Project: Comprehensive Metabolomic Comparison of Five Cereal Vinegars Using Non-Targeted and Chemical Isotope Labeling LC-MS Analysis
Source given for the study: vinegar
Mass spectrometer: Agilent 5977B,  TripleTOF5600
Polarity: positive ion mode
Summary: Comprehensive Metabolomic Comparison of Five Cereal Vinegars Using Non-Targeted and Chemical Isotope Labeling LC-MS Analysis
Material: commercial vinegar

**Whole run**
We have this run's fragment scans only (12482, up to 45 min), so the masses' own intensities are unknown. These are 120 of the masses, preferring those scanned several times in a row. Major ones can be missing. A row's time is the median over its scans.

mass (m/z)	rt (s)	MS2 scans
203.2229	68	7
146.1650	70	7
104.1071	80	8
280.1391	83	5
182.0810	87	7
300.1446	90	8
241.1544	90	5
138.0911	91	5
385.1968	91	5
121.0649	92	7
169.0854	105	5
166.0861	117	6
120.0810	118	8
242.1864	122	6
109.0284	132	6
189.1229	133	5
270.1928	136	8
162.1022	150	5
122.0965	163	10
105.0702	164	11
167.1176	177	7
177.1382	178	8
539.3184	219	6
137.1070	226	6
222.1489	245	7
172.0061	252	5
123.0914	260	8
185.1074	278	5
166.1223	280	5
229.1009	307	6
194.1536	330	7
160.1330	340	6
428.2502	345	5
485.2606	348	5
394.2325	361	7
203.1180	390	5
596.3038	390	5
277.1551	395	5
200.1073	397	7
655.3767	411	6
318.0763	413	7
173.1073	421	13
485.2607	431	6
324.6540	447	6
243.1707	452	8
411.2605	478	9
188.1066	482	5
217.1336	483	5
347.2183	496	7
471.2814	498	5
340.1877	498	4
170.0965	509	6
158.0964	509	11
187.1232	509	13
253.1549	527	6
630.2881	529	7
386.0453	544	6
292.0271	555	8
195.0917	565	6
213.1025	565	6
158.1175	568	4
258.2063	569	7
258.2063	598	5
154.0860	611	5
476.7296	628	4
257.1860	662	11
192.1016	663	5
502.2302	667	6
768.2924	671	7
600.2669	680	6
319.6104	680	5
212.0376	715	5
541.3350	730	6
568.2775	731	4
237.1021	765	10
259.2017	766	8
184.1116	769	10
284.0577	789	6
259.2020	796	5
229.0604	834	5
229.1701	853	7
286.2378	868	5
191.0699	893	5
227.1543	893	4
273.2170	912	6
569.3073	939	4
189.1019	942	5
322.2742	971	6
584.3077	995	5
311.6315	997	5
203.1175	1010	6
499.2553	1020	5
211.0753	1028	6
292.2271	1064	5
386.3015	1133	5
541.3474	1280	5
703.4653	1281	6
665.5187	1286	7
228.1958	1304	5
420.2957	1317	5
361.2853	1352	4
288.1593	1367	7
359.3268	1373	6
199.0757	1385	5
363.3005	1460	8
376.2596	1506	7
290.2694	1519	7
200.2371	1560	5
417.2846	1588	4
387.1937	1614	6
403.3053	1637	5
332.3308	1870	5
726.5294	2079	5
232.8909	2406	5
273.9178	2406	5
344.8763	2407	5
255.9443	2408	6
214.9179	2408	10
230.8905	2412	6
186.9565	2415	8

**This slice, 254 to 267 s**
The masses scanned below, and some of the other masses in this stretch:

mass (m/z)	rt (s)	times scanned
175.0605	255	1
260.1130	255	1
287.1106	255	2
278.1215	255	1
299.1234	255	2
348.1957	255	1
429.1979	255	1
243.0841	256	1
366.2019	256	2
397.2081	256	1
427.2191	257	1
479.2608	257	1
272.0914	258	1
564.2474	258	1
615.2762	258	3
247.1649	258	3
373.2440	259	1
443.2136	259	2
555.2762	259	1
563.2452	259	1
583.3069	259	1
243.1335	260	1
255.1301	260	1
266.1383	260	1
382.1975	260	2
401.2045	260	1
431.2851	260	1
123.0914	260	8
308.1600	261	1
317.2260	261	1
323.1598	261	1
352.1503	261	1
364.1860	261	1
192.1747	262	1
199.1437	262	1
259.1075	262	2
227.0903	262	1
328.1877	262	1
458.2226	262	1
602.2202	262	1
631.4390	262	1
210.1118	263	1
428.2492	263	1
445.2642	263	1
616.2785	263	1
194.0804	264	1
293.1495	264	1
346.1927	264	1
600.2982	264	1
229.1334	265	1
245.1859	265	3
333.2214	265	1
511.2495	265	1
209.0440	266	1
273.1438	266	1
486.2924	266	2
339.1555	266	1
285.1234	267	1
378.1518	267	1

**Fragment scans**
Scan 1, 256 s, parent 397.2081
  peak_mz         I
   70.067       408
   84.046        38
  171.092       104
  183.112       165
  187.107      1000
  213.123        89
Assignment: Ion C18H29N4O6+, likely [M+H]+ of C18H28N4O6; structure open. (p = 0.95). Likely class: Polypeptides.
Peak formulas, by exact mass: m/z 171.092 C11H11N2+; m/z 183.112 C9H15N2O2+; m/z 187.107 C8H15N2O3+; m/z 213.123 C10H17N2O3+ (C8H12N2O3 lost)
Structure candidates for C18H28N4O6 [M+H]+, most likely first: 0.17 CC(NC(=O)C1CCCN1C(=O)C(NC(=O)C1CCC(=O)N1)C(C)C)C(=O)O (in silico); 0.83 none of these

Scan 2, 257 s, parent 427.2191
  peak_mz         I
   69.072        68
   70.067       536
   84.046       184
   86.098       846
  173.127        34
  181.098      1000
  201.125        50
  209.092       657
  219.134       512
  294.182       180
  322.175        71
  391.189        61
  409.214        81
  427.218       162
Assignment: Ion C19H31N4O7+, likely [M+H]+ of C19H30N4O7; structure open. (p = 0.99). Likely class: Polypeptides.
Peak formulas, by exact mass: m/z 84.046 C4H6NO+; m/z 86.098 C5H12N+; m/z 181.098 C9H13N2O2+; m/z 209.092 C10H13N2O3+; m/z 219.134 C9H19N2O4+; m/z 294.182 C15H24N3O3+ (C4H7NO4 lost); m/z 322.175 C16H24N3O4+ (C3H7NO3 lost); m/z 427.218 precursor

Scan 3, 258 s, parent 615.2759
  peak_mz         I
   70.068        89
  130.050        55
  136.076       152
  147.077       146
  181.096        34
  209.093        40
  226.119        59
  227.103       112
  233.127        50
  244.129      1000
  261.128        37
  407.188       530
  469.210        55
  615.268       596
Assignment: By mass alone: 147.077 C5H11N2O3+, 130.050 C5H8NO3+.

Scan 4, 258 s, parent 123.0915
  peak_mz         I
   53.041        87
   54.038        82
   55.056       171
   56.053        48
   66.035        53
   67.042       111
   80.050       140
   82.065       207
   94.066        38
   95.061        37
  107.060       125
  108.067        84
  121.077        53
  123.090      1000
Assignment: Mass differences fit C2H4 to 95.061. By mass alone: 108.067 C3H10NO3+, 95.061 C5H7N2+, 94.066 C6H8N+, 82.065 C5H8N+, 80.050 C5H6N+, 66.035 C4H4N+.

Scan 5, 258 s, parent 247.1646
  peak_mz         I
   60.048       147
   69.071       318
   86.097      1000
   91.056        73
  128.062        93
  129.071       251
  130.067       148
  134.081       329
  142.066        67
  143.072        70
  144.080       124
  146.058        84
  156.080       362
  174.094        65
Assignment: Ion C11H23N2O4+, likely [M+H]+ of C11H22N2O4; structure open. (p = 0.73).
Peak formulas, by exact mass: m/z 69.071 C5H9+ (C6H14N2O4 lost); m/z 86.097 C5H12N+ (C6H11NO4 lost); m/z 129.071 C10H9+; m/z 134.081 C5H12NO3+ (C6H11NO lost); m/z 144.080 C10H10N+

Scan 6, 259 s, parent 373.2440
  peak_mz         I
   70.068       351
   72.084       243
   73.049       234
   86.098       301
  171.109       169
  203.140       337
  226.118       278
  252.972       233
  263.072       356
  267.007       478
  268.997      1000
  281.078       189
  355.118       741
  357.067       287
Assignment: Unassigned.

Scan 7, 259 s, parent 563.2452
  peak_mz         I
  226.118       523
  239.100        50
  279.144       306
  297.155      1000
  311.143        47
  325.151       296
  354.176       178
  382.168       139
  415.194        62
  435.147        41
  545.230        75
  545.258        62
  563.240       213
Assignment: Tentative composition C25H35N6O9+. (p = 0.77).
Peak formulas, by exact mass: m/z 226.118 C10H16N3O3+; m/z 239.100 C6H15N4O6+; m/z 415.194 C16H27N6O7+ (C9H8O2 lost)

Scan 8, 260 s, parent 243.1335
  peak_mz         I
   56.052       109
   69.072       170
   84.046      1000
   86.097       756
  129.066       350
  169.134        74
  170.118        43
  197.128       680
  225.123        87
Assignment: Ion C11H19N2O4+, likely [M+H]+ of C11H18N2O4; structure open. (p = 0.83).
Peak formulas, by exact mass: m/z 86.097 C5H12N+ (C6H7NO4 lost); m/z 129.066 C5H9N2O2+ (C6H10O2 lost); m/z 169.134 C9H17N2O+ (C2H2O3 lost); m/z 170.118 C9H16NO2+ (C2H3NO2 lost); m/z 197.128 C10H17N2O2+ (CH2O2 lost); m/z 225.123 C11H17N2O3+ (H2O lost)
Structure candidates for C11H18N2O4 [M+H]+, most likely first: 0.04 3-(5-butan-2-yl-3,6-dioxopiperazin-2-yl)propanoic acid, CCC(C)C1NC(=O)C(CCC(=O)O)NC1=O; 0.04 PyroglutamylIsoleucine, CCC(C)C(NC(=O)C1CCC(=O)N1)C(=O)O; 0.04 Pyroglutamylleucine, CC(C)CC(NC(=O)C1CCC(=O)N1)C(=O)O; 0.88 none of these

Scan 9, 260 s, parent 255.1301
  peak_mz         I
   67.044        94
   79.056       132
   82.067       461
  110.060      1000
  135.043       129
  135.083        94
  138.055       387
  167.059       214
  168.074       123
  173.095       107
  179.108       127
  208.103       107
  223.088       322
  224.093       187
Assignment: No annotation.

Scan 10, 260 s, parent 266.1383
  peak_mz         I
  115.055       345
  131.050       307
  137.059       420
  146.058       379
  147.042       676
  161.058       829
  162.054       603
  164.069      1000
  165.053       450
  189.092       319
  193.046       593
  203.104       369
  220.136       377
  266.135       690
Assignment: By mass alone: 115.055 C9H7+.

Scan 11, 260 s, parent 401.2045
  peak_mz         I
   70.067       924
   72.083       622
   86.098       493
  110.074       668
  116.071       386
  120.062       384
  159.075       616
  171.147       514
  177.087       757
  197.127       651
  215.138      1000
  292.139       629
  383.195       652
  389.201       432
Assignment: Mass differences fit H2O to 383.195. By mass alone: 116.071 C5H10NO2+, 86.098 C5H12N+. Possible markers: 86.098 (leucine or isoleucine immonium).

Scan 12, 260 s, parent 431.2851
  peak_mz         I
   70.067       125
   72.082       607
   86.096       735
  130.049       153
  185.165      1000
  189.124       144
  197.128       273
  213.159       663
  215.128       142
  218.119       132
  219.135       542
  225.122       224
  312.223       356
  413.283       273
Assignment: By mass alone: 86.096 C5H12N+, 72.082 C4H10N+. Possible markers: 86.096 (leucine or isoleucine immonium).

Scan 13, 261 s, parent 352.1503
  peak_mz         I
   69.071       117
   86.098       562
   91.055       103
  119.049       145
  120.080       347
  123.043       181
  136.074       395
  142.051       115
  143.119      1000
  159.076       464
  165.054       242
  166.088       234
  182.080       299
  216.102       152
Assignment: Tentatively Asp-Ala-Phe, CC(NC(=O)C(N)CC(=O)O)C(=O)NC(Cc1ccccc1)C(=O)O or a related isomer (C16H21N3O6, [M+H]+). A better scan would help confirm this. (p = 0.58).
Peak formulas, by exact mass: m/z 69.071 C5H9+; m/z 91.055 C7H7+; m/z 119.049 C8H7O+; m/z 120.080 C8H10N+; m/z 142.051 C6H8NO3+; m/z 143.119 C7H15N2O+; m/z 159.076 C6H11N2O3+ (C10H11NO3 lost); m/z 166.088 C9H12NO2+ (C7H10N2O4 lost); m/z 216.102 C13H14NO2+ (C3H8N2O4 lost)

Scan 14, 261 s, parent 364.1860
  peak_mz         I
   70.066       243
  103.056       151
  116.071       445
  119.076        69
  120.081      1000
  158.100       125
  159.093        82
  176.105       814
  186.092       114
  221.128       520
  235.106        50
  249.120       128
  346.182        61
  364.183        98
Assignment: Likely Phe-Thr-Pro, CC(O)C(NC(=O)C(N)Cc1ccccc1)C(=O)N1CCCC1C(=O)O or a close isomer (C18H25N3O5, [M+H]+). (p = 0.72).
Peak formulas, by exact mass: m/z 70.066 C4H8N+; m/z 116.071 C5H10NO2+; m/z 120.081 C8H10N+; m/z 159.093 C10H11N2+; m/z 186.092 C12H12NO+ (C6H14N2O4 lost); m/z 221.128 C12H17N2O2+ (C6H9NO3 lost)

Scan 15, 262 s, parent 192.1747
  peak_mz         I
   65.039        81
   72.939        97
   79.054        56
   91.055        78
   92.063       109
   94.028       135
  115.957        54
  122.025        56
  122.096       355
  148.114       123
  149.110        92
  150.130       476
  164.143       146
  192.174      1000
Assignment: Tentative composition C13H22N+.

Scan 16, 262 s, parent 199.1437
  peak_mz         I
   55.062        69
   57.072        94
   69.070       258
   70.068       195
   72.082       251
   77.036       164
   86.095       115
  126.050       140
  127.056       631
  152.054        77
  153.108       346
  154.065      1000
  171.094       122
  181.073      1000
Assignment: Tentative composition C10H19N2O2+. This ion alone may not settle the call. Much of the strong signal is not assigned to this ion.

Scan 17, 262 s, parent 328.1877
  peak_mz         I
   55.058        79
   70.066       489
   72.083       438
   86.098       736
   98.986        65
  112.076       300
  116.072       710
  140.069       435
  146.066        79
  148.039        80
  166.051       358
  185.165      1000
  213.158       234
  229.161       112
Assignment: By mass alone: 116.072 C5H10NO2+, 86.098 C5H12N+, 70.066 C4H8N+. Possible markers: 86.098 (leucine or isoleucine immonium), 70.066 (proline immonium).

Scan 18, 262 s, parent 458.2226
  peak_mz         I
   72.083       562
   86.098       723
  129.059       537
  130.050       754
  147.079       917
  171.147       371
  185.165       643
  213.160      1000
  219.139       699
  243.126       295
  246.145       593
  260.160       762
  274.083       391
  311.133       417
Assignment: By mass alone: 130.050 C5H8NO3+.

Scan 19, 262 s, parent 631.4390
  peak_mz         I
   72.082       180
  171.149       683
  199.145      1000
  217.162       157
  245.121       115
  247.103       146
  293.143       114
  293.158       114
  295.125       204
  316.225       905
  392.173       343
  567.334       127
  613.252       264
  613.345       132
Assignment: Tentative composition C30H59N6O8+. This ion alone may not settle the call. (p = 0.58).
Peak formulas, by exact mass: m/z 72.082 C4H10N+; m/z 171.149 C9H19N2O+; m/z 199.145 C10H19N2O2+; m/z 247.103 C8H15N4O5+; m/z 293.143 C19H19NO2+•; m/z 316.225 C15H30N3O4+

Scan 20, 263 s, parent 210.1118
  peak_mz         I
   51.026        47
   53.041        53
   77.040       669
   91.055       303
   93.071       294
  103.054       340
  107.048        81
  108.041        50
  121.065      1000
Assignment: Tentative composition C11H16NO3+. The call may need more than this one scan. (p = 0.72).
Peak formulas, by exact mass: m/z 91.055 C7H7+ (C4H9NO3 lost); m/z 93.071 C7H9+ (C4H7NO3 lost); m/z 103.054 C8H7+ (C3H9NO3 lost); m/z 121.065 C8H9O+ (C3H7NO2 lost)

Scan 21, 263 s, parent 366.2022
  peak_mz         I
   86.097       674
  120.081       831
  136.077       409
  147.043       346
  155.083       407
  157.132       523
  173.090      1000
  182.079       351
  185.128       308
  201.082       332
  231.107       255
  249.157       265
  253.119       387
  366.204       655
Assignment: Ion C18H28N3O5+, likely [M+H]+ of C18H27N3O5; structure open. (p = 0.91).
Peak formulas, by exact mass: m/z 86.097 C5H12N+; m/z 120.081 C8H10N+; m/z 136.077 C8H10NO+; m/z 147.043 C7H5N3O+•; m/z 182.079 C4H12N3O5+ (C14H16 lost); m/z 253.119 C12H17N2O4+ (C6H11NO lost); m/z 366.204 precursor

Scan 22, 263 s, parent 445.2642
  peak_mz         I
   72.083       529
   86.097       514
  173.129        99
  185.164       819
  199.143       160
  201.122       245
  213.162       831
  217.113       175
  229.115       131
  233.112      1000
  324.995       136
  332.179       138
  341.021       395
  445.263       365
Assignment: Tentative composition C20H37N4O7+. A better scan would help confirm this.

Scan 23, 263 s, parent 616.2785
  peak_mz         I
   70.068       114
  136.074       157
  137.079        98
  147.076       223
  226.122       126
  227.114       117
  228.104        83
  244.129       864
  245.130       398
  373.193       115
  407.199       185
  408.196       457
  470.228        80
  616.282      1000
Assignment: Ion C29H39N6O9+, likely [M+H]+ of C29H38N6O9; structure open. (p = 0.83) Likely class: Polypeptides. The selected precursor is its M+1 isotope peak.

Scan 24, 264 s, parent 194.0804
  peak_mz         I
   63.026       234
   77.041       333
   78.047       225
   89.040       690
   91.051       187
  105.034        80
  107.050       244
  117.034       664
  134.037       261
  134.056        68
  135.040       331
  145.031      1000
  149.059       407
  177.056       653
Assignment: Composition C10H12NO3+; not identified further. Much of the strong signal is not assigned to this ion.

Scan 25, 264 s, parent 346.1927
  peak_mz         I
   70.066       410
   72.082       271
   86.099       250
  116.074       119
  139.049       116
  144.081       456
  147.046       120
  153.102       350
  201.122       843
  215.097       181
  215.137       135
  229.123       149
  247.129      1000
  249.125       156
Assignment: Tentative composition C19H25FN3O2+.

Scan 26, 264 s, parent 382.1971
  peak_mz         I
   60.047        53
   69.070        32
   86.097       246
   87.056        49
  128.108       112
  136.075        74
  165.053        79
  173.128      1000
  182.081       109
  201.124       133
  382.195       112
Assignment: Composition C18H28N3O6+; not identified further.

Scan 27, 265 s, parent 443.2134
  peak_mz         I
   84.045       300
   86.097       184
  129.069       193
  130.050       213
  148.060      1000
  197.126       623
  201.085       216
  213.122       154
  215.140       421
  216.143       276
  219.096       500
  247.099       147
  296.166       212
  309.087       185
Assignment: Tentative composition C19H31N4O8+. (p = 0.60).
Peak formulas, by exact mass: m/z 84.045 C4H6NO+; m/z 86.097 C5H12N+; m/z 130.050 C5H8NO3+; m/z 148.060 C5H10NO4+; m/z 197.126 C5H17N4O4+; m/z 215.140 C10H19N2O3+; m/z 247.099 C14H15O4+ (C5H16N4O4 lost); m/z 296.166 C17H20N4O+•; m/z 309.087 C14H15NO7+•

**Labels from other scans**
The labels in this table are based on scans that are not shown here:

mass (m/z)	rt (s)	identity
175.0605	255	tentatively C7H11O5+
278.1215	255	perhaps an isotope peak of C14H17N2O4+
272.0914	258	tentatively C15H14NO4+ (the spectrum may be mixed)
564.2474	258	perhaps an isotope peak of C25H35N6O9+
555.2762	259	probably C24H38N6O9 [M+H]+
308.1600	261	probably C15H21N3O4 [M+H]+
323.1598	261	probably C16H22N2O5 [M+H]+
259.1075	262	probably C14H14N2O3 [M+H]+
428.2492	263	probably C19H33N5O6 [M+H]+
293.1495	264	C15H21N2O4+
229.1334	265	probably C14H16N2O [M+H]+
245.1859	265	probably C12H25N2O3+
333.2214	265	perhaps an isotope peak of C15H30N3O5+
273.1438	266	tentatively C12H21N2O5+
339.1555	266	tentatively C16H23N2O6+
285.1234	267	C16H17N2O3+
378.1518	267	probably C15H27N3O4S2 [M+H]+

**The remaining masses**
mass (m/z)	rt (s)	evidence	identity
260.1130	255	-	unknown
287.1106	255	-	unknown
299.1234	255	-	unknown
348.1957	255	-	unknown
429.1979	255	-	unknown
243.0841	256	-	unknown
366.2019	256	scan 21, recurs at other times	probably C18H27N3O5 [M+H]+ (perhaps background, or a peak's tail)
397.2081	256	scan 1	probably C18H28N4O6 [M+H]+
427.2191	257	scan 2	probably C19H30N4O7 [M+H]+
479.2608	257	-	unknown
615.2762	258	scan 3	unknown
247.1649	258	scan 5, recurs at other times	probably C11H22N2O4 [M+H]+ (perhaps background, or a peak's tail)
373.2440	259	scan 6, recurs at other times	unknown (perhaps background, or a peak's tail)
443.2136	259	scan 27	tentatively C19H31N4O8+
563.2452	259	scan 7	tentatively C25H35N6O9+
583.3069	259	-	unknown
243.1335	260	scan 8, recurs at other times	probably C11H18N2O4 [M+H]+ (perhaps background, or a peak's tail)
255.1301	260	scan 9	unknown
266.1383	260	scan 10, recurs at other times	unknown (perhaps background, or a peak's tail)
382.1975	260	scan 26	probably C18H28N3O6+
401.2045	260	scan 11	unknown
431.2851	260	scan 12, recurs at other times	unknown (perhaps background, or a peak's tail)
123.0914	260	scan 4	unknown
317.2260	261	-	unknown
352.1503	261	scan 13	tentatively Asp-Ala-Phe or an isomer, C16H21N3O6 [M+H]+
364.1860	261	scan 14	likely Phe-Thr-Pro or an isomer, C18H25N3O5 [M+H]+
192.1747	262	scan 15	tentatively C13H22N+
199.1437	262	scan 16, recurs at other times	tentatively C10H19N2O2+ (the spectrum may be mixed) (perhaps background, or a peak's tail)
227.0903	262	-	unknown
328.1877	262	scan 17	unknown
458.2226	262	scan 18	unknown
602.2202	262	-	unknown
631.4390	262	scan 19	tentatively C30H59N6O8+
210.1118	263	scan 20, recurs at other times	tentatively C11H16NO3+ (perhaps background, or a peak's tail)
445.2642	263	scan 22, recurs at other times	tentatively C20H37N4O7+ (perhaps background, or a peak's tail)
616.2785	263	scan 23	perhaps an isotope peak of C29H39N6O9+
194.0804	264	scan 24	probably C10H12NO3+ (the spectrum may be mixed)
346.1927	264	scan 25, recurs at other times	tentatively C19H25FN3O2+ (perhaps background, or a peak's tail)
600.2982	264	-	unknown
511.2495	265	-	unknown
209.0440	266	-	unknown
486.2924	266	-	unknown